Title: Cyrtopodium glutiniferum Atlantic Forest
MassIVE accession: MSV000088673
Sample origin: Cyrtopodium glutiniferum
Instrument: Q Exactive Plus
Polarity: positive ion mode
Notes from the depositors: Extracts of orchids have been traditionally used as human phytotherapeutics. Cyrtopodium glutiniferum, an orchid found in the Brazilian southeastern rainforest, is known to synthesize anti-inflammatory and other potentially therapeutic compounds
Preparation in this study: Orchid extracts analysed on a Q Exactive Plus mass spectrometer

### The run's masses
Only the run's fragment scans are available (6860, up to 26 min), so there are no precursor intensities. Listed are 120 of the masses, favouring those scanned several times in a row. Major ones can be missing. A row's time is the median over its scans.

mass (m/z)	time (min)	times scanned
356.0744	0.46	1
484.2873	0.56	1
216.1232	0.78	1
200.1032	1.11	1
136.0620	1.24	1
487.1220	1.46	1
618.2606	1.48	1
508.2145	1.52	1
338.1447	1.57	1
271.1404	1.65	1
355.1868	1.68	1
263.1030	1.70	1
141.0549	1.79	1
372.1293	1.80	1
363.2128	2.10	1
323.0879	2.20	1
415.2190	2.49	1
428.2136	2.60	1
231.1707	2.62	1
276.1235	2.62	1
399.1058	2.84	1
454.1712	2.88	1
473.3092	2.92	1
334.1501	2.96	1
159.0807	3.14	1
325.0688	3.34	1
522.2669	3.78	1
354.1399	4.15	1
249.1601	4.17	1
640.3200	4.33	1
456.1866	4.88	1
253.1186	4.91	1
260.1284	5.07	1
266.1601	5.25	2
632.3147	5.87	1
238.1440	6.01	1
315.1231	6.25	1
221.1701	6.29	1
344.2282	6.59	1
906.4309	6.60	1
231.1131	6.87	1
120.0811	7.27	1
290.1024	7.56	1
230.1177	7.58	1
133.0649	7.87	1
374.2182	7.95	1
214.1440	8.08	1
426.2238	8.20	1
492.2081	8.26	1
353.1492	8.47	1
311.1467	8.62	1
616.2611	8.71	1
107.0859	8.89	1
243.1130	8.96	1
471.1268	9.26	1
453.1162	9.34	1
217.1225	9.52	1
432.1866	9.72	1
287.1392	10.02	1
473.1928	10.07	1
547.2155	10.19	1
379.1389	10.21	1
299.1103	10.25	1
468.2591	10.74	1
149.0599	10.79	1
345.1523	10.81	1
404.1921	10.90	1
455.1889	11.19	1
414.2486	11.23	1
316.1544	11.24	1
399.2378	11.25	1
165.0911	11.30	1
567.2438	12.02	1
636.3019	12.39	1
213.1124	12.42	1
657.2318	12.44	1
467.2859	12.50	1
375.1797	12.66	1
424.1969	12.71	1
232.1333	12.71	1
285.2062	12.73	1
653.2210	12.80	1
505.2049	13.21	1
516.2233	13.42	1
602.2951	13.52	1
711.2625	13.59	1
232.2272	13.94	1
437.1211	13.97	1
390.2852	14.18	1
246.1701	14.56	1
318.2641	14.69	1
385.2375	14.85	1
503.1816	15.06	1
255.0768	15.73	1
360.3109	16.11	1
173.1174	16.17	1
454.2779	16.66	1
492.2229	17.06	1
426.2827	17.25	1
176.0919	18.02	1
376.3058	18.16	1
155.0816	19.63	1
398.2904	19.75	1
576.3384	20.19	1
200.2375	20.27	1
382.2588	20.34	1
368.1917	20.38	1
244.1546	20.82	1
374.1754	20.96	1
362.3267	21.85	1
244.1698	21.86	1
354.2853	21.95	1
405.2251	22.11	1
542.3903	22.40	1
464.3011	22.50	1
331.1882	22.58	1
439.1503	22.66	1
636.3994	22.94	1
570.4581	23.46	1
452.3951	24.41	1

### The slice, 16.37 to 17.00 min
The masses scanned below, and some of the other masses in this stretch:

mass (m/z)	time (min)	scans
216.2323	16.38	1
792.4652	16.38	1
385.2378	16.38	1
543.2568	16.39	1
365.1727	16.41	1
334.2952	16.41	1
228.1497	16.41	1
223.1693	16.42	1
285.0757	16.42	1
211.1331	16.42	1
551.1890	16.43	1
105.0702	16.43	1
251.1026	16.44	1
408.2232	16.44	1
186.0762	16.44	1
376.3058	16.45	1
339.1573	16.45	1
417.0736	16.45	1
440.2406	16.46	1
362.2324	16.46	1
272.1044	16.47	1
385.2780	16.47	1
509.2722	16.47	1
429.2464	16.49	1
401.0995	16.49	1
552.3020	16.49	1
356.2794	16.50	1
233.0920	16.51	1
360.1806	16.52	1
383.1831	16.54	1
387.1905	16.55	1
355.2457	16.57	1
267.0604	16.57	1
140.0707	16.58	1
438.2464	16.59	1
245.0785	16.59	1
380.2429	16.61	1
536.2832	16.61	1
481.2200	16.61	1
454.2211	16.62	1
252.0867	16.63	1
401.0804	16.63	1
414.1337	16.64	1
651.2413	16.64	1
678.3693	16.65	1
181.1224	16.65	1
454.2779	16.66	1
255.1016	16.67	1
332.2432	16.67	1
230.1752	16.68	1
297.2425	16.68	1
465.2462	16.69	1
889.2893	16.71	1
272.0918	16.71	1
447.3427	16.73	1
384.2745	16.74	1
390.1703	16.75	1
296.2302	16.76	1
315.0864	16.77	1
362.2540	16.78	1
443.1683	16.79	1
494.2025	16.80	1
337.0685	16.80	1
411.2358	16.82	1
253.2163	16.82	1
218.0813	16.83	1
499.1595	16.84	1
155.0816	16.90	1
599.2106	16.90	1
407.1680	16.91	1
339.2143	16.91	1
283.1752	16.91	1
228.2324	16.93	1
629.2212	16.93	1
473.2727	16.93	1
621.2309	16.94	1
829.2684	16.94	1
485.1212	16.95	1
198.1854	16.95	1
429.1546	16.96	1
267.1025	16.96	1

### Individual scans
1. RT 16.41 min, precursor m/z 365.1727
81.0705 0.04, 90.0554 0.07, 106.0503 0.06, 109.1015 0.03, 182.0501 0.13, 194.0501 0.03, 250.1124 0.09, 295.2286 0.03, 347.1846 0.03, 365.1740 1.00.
Ion formula probably C18H30KO5+. Another ion of the same compound would help confirm this.
Fragment ions: 81.0705: C6H9+ | 109.1015: C8H13+ | 182.0501: C11H11K+• | 194.0501: C12H11K+• | 250.1124: C16H19K+• | 365.1740: C18H30KO5+ precursor

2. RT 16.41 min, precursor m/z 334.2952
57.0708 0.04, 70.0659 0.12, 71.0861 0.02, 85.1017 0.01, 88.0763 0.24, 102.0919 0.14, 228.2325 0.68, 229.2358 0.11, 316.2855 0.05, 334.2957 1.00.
Ion C18H40NO4+, likely [M+H]+ of C18H39NO4; structure open. Likely class: Organonitrogen compounds.
Structure candidates for C18H39NO4 [M+H]+, most likely first: CCCCCCCCCCN(CCO)CCOCCOCCO (in silico), p=17% | not listed, p=83%
Fragment ions: 57.0708: C4H9+ | 70.0659: C4H8N+ | 88.0763: C4H10NO+ | 102.0919: C5H12NO+ | 228.2325: C14H30NO+ loss of C4H10O3 | 316.2855: C18H38NO3+ loss of H2O | 334.2957: C18H40NO4+ precursor

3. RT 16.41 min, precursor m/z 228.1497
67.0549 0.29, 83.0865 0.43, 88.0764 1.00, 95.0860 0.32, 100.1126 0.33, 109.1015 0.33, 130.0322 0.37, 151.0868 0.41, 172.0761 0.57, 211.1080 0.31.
By mass alone: 109.1015 C8H13+, 95.0860 C7H11+, 67.0549 C5H7+. No formula scored well. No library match.

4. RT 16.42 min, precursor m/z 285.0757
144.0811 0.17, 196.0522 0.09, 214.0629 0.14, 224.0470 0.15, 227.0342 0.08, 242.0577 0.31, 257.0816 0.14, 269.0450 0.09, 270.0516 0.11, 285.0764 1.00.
Ion C16H13O5+, likely [M+H]+ of C16H12O5; structure open.
Fragment ions: 196.0522: C13H8O2+• | 214.0629: C13H10O3+• | 224.0470: C14H8O3+• | 227.0342: C13H7O4+ loss of C3H6O | 242.0577: C14H10O4+• | 257.0816: C15H13O4+ loss of CO | 269.0450: C15H9O5+ loss of CH4 | 285.0764: C16H13O5+ precursor

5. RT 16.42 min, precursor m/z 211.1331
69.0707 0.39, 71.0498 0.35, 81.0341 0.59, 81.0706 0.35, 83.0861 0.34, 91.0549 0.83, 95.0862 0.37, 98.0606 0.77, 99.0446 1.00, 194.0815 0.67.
By mass alone: 99.0446 C5H7O2+, 95.0862 C7H11+, 91.0549 C7H7+, 83.0861 C6H11+, 81.0706 C6H9+, 81.0341 C5H5O+, 71.0498 C4H7O+, 69.0707 C5H9+. No formula scored well. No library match.

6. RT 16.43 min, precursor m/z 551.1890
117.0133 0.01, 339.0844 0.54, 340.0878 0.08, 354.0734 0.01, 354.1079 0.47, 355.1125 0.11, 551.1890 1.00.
Ion C28H32NaO10+, likely [M+Na]+ of C28H32O10; structure open.
Structure candidates for C28H32O10 [M+Na]+, most likely first: COc1cc(C(O)C(CO)Oc2c(OC)cc(C=Cc3cc(OC)c(O)c(OC)c3)cc2OC)ccc1O (in silico), p=14% | COc1ccc2c(c1)C(CO)C(c1cc(OC)c(OC(CO)C(O)c3ccc(O)c(OC)c3)c(OC)c1)O2, p=9% | not listed, p=77%
Fragment ions: 339.0844: C17H16NaO6+ | 354.1079: C18H19NaO6+• | 551.1890: C28H32NaO10+ precursor

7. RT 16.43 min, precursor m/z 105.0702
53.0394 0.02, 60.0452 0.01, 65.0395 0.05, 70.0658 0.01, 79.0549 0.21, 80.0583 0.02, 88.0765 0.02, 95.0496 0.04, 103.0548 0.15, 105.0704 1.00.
Ion formula C8H9+; adduct and structure open.
Fragment ions: 53.0394: C4H5+ loss of C4H4 | 65.0395: C5H5+ loss of C3H4 | 79.0549: C6H7+ loss of C2H2 | 105.0704: C8H9+ precursor

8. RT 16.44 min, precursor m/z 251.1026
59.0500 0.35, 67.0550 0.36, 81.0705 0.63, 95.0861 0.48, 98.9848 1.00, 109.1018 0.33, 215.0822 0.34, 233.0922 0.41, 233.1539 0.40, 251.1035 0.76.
Ion formula probably C12H15N2O4+. Another ion of the same compound would help confirm this.
Fragment ions: 59.0500: C3H7O+ loss of C9H8N2O3 | 67.0550: C5H7+ loss of C7H8N2O4 | 81.0705: C6H9+ loss of C6H6N2O4 | 95.0861: C7H11+ loss of C5H4N2O4 | 109.1018: C8H13+ loss of C4H2N2O4 | 215.0822: C12H11N2O2+ loss of 2 H2O | 233.0922: C12H13N2O3+ loss of H2O | 251.1035: C12H15N2O4+ precursor

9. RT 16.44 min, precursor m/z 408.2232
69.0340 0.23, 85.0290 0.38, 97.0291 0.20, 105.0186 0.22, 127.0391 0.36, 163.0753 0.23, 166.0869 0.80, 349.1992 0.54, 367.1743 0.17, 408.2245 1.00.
By mass alone: 127.0391 C6H7O3+, 105.0186 C3H5O4+, 97.0291 C5H5O2+, 85.0290 C4H5O2+, 69.0340 C4H5O+. No formula scored well. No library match.

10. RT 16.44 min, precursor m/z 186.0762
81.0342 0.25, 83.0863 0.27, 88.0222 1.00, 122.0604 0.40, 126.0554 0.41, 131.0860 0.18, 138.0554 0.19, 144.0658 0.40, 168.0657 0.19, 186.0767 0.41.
Ion formula C8H12NO4+; adduct and structure open.
Structure candidates, most likely first: N-Acetyl-D-Mannosamine, CC(=O)NC(C=O)C(O)C(O)C(O)CO as [M+H-2H2O]+, p=21% | 2-Acetamidoglucal, CC(=O)NC1=COC(CO)C(O)C1O as [M+H-H2O]+, p=6% | CC(=O)NC1C2OCC(O2)C(O)C1O as [M+H-H2O]+, p=4% | not listed, p=69%
Fragment ions: 81.0342: C5H5O+ loss of C3H7NO3 | 83.0863: C6H11+ loss of C2HNO4 | 122.0604: C7H8NO+ loss of CH2O2 + H2O | 126.0554: C6H8NO2+ loss of C2H4O2 | 138.0554: C7H8NO2+ loss of CH4O2 | 144.0658: C6H10NO3+ loss of C2H2O | 168.0657: C8H10NO3+ loss of H2O | 186.0767: C8H12NO4+ precursor

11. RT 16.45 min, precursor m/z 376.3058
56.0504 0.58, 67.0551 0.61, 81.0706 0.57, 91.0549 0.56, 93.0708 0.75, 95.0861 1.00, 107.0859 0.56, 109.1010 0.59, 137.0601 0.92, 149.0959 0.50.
Ion formula probably C20H42NO5+.
Fragment ions: 56.0504: C3H6N+ | 67.0551: C5H7+ | 81.0706: C6H9+ | 91.0549: C7H7+ | 93.0708: C7H9+ | 95.0861: C7H11+ | 107.0859: C8H11+ | 109.1010: C8H13+ | 137.0601: C8H9O2+ | 149.0959: C10H13O+

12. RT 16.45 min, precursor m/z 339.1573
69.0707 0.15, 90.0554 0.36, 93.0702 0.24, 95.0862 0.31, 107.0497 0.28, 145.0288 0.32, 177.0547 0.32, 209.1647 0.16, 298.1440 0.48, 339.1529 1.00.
By mass alone: 107.0497 C7H7O+, 95.0862 C7H11+, 93.0702 C7H9+, 90.0554 C3H8NO2+, 69.0707 C5H9+. No formula scored well. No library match.

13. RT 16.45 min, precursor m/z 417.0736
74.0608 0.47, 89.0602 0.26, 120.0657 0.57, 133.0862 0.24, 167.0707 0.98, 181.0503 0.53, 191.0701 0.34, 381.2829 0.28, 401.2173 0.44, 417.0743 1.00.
By mass alone: 133.0862 C6H13O3+, 120.0657 C4H10NO3+, 89.0602 C4H9O2+, 74.0608 C3H8NO+. No formula scored well. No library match.

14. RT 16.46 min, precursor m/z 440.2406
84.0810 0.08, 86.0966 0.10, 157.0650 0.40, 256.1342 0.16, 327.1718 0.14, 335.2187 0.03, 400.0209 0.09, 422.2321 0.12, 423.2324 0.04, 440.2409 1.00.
Precursor loses H2O to 422.2321. By mass alone: 157.0650 C11H9O+, 86.0966 C5H12N+, 84.0810 C5H10N+. No formula scored well. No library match.

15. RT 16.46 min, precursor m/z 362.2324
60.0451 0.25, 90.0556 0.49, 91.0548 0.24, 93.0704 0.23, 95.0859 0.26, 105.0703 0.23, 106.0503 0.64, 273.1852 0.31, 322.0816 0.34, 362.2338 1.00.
Ion formula C21H32NO4+; adduct and structure open.
Fragment ions: 60.0451: C2H6NO+ | 90.0556: C3H8NO2+ | 91.0548: C7H7+ | 93.0704: C7H9+ | 95.0859: C7H11+ | 105.0703: C8H9+ | 106.0503: C3H8NO3+ | 273.1852: C18H25O2+ loss of C3H7NO2 | 362.2338: C21H32NO4+ precursor

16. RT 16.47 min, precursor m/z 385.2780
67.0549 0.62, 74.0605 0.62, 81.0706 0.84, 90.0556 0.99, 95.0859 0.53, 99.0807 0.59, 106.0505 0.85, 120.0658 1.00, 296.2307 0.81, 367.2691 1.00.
Precursor loses H2O to 367.2691. By mass alone: 120.0658 C4H10NO3+, 106.0505 C3H8NO3+, 99.0807 C6H11O+, 95.0859 C7H11+, 90.0556 C3H8NO2+, 81.0706 C6H9+, 74.0605 C3H8NO+, 67.0549 C5H7+. No formula scored well. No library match.

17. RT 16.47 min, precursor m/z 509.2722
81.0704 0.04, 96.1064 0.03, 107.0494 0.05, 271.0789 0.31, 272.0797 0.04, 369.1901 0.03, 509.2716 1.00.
Ion formula probably C25H42NaO9+.

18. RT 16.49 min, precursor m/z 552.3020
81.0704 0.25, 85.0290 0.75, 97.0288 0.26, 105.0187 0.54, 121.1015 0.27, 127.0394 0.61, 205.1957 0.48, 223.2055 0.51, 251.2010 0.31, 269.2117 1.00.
Ion C25H46NO12+, likely [M+NH4]+ of C25H42O12; structure open.
Fragment ions: 81.0704: C6H9+ | 85.0290: C4H5O2+ | 97.0288: C5H5O2+ | 105.0187: C3H5O4+ | 121.1015: C9H13+ | 127.0394: C6H7O3+ | 205.1957: C15H25+ | 251.2010: C16H27O2+ | 269.2117: C16H29O3+

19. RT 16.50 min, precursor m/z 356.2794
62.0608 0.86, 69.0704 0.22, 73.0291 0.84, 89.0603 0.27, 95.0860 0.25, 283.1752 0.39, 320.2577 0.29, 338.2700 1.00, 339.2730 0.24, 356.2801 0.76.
Ion C20H38NO4+, likely [M+H]+ of C20H37NO4; structure open.
Fragment ions: 62.0608: C2H8NO+ | 69.0704: C5H9+ | 73.0291: C3H5O2+ | 95.0860: C7H11+ | 338.2700: C20H36NO3+ loss of H2O | 356.2801: C20H38NO4+ precursor

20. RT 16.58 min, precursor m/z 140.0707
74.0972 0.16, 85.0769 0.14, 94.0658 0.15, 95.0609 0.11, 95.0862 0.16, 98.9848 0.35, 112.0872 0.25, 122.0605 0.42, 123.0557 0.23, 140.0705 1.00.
Ion formula C7H10NO2+; adduct and structure open.

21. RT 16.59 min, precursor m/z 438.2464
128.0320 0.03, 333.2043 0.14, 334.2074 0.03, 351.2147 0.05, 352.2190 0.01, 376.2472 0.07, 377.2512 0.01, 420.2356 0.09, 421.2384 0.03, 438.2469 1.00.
Ion C21H37NNaO7+, likely [M+Na]+ of C21H37NO7; structure open.
Fragment ions: 128.0320: C3H7NNaO3+ | 333.2043: C18H30NaO4+ loss of C3H7NO3 | 351.2147: C18H32NaO5+ loss of C3H5NO2 | 376.2472: C20H35NNaO4+ loss of CH2O3 | 438.2469: C21H37NNaO7+ precursor

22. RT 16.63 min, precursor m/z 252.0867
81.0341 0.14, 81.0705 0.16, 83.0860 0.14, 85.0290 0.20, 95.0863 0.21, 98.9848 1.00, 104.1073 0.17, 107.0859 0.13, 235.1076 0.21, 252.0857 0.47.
Ion formula probably C12H14NO5+. The call may need more than this one scan.

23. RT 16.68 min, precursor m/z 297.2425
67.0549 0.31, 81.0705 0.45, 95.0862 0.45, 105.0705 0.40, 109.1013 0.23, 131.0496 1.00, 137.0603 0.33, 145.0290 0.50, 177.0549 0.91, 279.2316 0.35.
Ion formula C18H33O3+; adduct and structure open.

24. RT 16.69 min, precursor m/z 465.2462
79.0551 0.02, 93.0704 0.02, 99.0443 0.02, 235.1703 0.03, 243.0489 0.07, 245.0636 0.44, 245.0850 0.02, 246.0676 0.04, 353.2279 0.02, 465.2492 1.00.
Ion C23H38NaO8+, likely [M+Na]+ of C23H38O8; structure open.
Fragment ions: 79.0551: C6H7+ | 93.0704: C7H9+ | 99.0443: C5H7O2+ | 235.1703: C15H23O2+ | 243.0489: C8H12NaO7+ | 245.0636: C8H14NaO7+ | 465.2492: C23H38NaO8+ precursor

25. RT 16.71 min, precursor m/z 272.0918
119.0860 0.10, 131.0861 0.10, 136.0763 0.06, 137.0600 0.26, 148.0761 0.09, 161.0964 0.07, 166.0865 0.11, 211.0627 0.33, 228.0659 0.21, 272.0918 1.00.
Ion C15H14NO4+, likely [M+H]+ of C15H13NO4; structure open.
Fragment ions: 119.0860: C9H11+ loss of C6H3NO4 | 131.0861: C10H11+ loss of C5H3NO4 | 136.0763: C8H10NO+ loss of C7H4O3 | 137.0600: C8H9O2+ loss of C7H5NO2 | 148.0761: C9H10NO+ loss of C6H4O3 | 211.0627: C13H9NO2+• | 228.0659: C13H10NO3+ loss of C2H4O | 272.0918: C15H14NO4+ precursor

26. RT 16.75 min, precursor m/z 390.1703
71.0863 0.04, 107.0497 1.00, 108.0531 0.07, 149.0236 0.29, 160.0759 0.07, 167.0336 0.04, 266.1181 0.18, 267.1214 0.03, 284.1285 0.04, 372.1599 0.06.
Ion formula probably C24H24NO4+.
Fragment ions: 71.0863: C5H11+ | 107.0497: C7H7O+ | 149.0236: C8H5O3+ | 160.0759: C10H10NO+ | 266.1181: C17H16NO2+ loss of C7H8O2 | 372.1599: C24H22NO3+ loss of H2O

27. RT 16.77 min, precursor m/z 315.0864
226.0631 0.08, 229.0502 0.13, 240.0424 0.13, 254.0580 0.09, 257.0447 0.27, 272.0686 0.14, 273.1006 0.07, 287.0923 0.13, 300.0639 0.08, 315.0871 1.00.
Ion formula C17H15O6+; adduct and structure open. May be an in-source fragment.
Fragment ions: 226.0631: C14H10O3+• | 229.0502: C13H9O4+ loss of C4H6O2 | 240.0424: C14H8O4+• | 254.0580: C15H10O4+• | 257.0447: C14H9O5+ loss of C3H6O | 272.0686: C15H12O5+• | 287.0923: C16H15O5+ loss of CO | 300.0639: C16H12O6+• | 315.0871: C17H15O6+ precursor

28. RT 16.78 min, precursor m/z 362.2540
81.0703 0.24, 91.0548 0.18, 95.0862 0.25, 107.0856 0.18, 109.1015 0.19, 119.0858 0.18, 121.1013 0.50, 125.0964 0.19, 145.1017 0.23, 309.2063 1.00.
Ion formula probably C18H36NO6+.
Structure candidates for C18H32O6 [M+NH4]+, most likely first: delta14-10-PhytoF, CCC(O)C=CC1OC(C(O)CCCCCCCC(=O)O)CC1O, p=27% | delta14-9-PhytoF, CCC(O)C=CC(O)C1CC(O)C(CCCCCCCC(=O)O)O1, p=10% | FA 18:2+4O, CCC(O)C1CC(O)C(C=CC(O)CCCCCCCC(=O)O)O1, p=9% | not listed, p=54%
Fragment ions: 81.0703: C6H9+ | 91.0548: C7H7+ | 95.0862: C7H11+ | 107.0856: C8H11+ | 109.1015: C8H13+ | 119.0858: C9H11+ | 121.1013: C9H13+ | 125.0964: C8H13O+ | 145.1017: C11H13+

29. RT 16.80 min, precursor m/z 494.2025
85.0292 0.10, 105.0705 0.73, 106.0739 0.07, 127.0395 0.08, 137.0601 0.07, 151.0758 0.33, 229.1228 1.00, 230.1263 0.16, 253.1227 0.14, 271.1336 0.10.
Ion C24H32NO10+, likely [M+NH4]+ of C24H28O10; structure open.
Fragment ions: 85.0292: C4H5O2+ | 105.0705: C8H9+ | 127.0395: C6H7O3+ | 137.0601: C8H9O2+ | 151.0758: C9H11O2+ | 229.1228: C15H17O2+ | 253.1227: C17H17O2+ | 271.1336: C17H19O3+

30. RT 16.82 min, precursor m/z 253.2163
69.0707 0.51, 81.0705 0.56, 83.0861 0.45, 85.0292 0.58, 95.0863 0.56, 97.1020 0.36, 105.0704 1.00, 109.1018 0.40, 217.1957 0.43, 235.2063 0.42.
Level 4: C16H29O2+.
Fragment ions: 69.0707: C5H9+ loss of C11H20O2 | 81.0705: C6H9+ loss of C10H20O2 | 83.0861: C6H11+ loss of C10H18O2 | 85.0292: C4H5O2+ loss of C12H24 | 95.0863: C7H11+ loss of C9H18O2 | 97.1020: C7H13+ loss of C9H16O2 | 105.0704: C8H9+ | 109.1018: C8H13+ loss of C8H16O2 | 217.1957: C16H25+ loss of 2 H2O | 235.2063: C16H27O+ loss of H2O

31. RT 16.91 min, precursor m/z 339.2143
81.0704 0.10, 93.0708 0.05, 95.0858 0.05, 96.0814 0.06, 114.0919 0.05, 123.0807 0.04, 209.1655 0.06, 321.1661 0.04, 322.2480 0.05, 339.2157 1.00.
Ion formula probably C17H32NaO5+. Another ion of the same compound would help confirm this.
Fragment ions: 81.0704: C6H9+ | 93.0708: C7H9+ | 95.0858: C7H11+ | 123.0807: C8H11O+ | 339.2157: C17H32NaO5+ precursor

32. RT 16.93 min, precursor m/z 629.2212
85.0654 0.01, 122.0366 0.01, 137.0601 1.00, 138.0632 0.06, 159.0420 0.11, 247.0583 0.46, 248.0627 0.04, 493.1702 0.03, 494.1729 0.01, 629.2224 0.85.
Ion C30H38NaO13+, likely [M+Na]+ of C30H38O13; structure open.
Fragment ions: 137.0601: C8H9O2+ | 159.0420: C8H8NaO2+ | 247.0583: C11H12NaO5+ | 629.2224: C30H38NaO13+ precursor

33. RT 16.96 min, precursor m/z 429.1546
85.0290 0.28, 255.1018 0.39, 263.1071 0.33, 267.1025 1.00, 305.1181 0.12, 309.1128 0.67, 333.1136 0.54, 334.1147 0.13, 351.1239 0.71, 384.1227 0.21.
Ion formula C23H25O8+; adduct and structure open.
Fragment ions: 85.0290: C4H5O2+ | 255.1018: C16H15O3+ loss of C7H10O5 | 263.1071: C18H15O2+ loss of C5H10O6 | 267.1025: C17H15O3+ loss of C6H10O5 | 305.1181: C20H17O3+ loss of C3H8O5 | 309.1128: C19H17O4+ loss of C4H8O4 | 333.1136: C21H17O4+ | 351.1239: C21H19O5+ loss of C2H6O3 | 384.1227: C21H20O7+•

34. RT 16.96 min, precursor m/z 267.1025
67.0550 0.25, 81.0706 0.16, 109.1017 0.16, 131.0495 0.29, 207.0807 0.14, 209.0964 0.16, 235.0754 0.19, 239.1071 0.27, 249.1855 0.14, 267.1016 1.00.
Ion formula C17H15O3+; adduct and structure open.
Fragment ions: 67.0550: C5H7+ | 81.0706: C6H9+ loss of C11H6O3 | 131.0495: C9H7O+ loss of C8H8O2 | 207.0807: C15H11O+ loss of C2H4O2 | 209.0964: C15H13O+ loss of C2H2O2 | 235.0754: C16H11O2+ loss of CH4O | 239.1071: C16H15O2+ loss of CO | 267.1016: C17H15O3+ precursor

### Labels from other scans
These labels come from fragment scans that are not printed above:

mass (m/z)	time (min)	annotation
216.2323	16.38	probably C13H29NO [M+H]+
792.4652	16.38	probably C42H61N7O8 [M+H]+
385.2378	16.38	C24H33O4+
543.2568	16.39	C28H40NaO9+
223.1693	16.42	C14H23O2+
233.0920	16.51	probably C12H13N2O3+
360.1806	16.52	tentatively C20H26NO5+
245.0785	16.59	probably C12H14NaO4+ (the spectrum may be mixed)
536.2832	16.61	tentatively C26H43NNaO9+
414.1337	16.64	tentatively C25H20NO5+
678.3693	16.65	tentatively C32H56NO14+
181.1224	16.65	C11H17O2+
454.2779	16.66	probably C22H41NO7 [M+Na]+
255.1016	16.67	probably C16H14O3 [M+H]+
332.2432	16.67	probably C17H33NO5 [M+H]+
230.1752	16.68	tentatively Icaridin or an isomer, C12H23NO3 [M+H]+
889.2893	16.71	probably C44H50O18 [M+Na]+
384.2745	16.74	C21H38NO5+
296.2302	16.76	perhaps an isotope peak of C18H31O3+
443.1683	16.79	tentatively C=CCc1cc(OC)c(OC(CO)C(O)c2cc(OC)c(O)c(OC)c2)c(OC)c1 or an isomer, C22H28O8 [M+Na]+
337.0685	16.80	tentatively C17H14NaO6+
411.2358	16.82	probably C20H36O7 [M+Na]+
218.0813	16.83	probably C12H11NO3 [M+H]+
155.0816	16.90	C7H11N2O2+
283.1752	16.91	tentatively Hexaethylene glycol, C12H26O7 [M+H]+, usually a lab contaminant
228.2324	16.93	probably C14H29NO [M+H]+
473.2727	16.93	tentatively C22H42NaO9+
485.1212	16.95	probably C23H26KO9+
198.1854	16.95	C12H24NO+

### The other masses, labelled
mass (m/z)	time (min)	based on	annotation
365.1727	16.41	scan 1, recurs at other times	tentatively C18H30KO5+ (perhaps background, or a peak's tail)
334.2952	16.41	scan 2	probably C18H39NO4 [M+H]+
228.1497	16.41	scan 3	not assigned
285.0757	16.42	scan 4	probably C16H12O5 [M+H]+
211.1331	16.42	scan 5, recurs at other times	not assigned (perhaps background, or a peak's tail)
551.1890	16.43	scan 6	probably C28H32O10 [M+Na]+
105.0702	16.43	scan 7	C8H9+
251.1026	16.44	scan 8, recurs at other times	tentatively C12H15N2O4+ (perhaps background, or a peak's tail)
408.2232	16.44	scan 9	not assigned
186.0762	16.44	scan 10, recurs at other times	C8H12NO4+ (perhaps background, or a peak's tail)
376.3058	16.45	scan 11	tentatively C20H42NO5+
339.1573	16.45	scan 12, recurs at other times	not assigned (perhaps background, or a peak's tail)
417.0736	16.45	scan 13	not assigned
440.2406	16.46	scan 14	not assigned
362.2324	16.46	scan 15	C21H32NO4+
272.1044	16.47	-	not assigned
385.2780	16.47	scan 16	not assigned
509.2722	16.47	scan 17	tentatively C25H42NaO9+
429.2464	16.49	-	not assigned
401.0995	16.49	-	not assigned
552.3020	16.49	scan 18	probably C25H42O12 [M+NH4]+
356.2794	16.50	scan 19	probably C20H37NO4 [M+H]+
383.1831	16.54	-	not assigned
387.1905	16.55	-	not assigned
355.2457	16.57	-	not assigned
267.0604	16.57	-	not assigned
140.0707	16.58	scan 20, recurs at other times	probably C7H10NO2+ (perhaps background, or a peak's tail)
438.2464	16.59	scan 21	probably C21H37NO7 [M+Na]+
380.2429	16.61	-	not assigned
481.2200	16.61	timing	probably [M+K]+ of the molecule that gives 465.2462 (C23H38O8)
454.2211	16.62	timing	probably [M+K]+ of the molecule that gives 438.2464 (C21H37NO7)
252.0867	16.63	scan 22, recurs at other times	tentatively C12H14NO5+ (perhaps background, or a peak's tail)
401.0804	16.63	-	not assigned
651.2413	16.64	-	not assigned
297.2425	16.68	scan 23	probably C18H33O3+
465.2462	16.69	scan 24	probably C23H38O8 [M+Na]+
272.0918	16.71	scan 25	probably C15H13NO4 [M+H]+
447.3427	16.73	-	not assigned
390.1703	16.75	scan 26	tentatively C24H24NO4+
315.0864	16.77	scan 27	C17H15O6+
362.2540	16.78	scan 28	tentatively C18H36NO6+
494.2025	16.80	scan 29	probably C24H28O10 [M+NH4]+
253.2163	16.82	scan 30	C16H29O2+
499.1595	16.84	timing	probably [M+Na]+ of the molecule that gives 494.2025 (C24H28O10)
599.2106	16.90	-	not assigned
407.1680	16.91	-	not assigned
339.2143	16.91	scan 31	tentatively C17H32NaO5+
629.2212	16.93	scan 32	probably C30H38O13 [M+Na]+
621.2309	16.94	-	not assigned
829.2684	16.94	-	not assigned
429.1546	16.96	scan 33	C23H25O8+
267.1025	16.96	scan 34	C17H15O3+

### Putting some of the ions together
- At 16.59 min, 2 masses probably come from one molecule, C21H37NO7: 438.2464 [M+Na]+ and 454.2211 [M+K]+.
- At 16.69 min, 2 masses probably come from one molecule, C23H38O8: 465.2462 [M+Na]+ and 481.2200 [M+K]+.
- At 16.80 min, 2 masses probably come from one molecule, C24H28O10: 494.2025 [M+NH4]+ and 499.1595 [M+Na]+.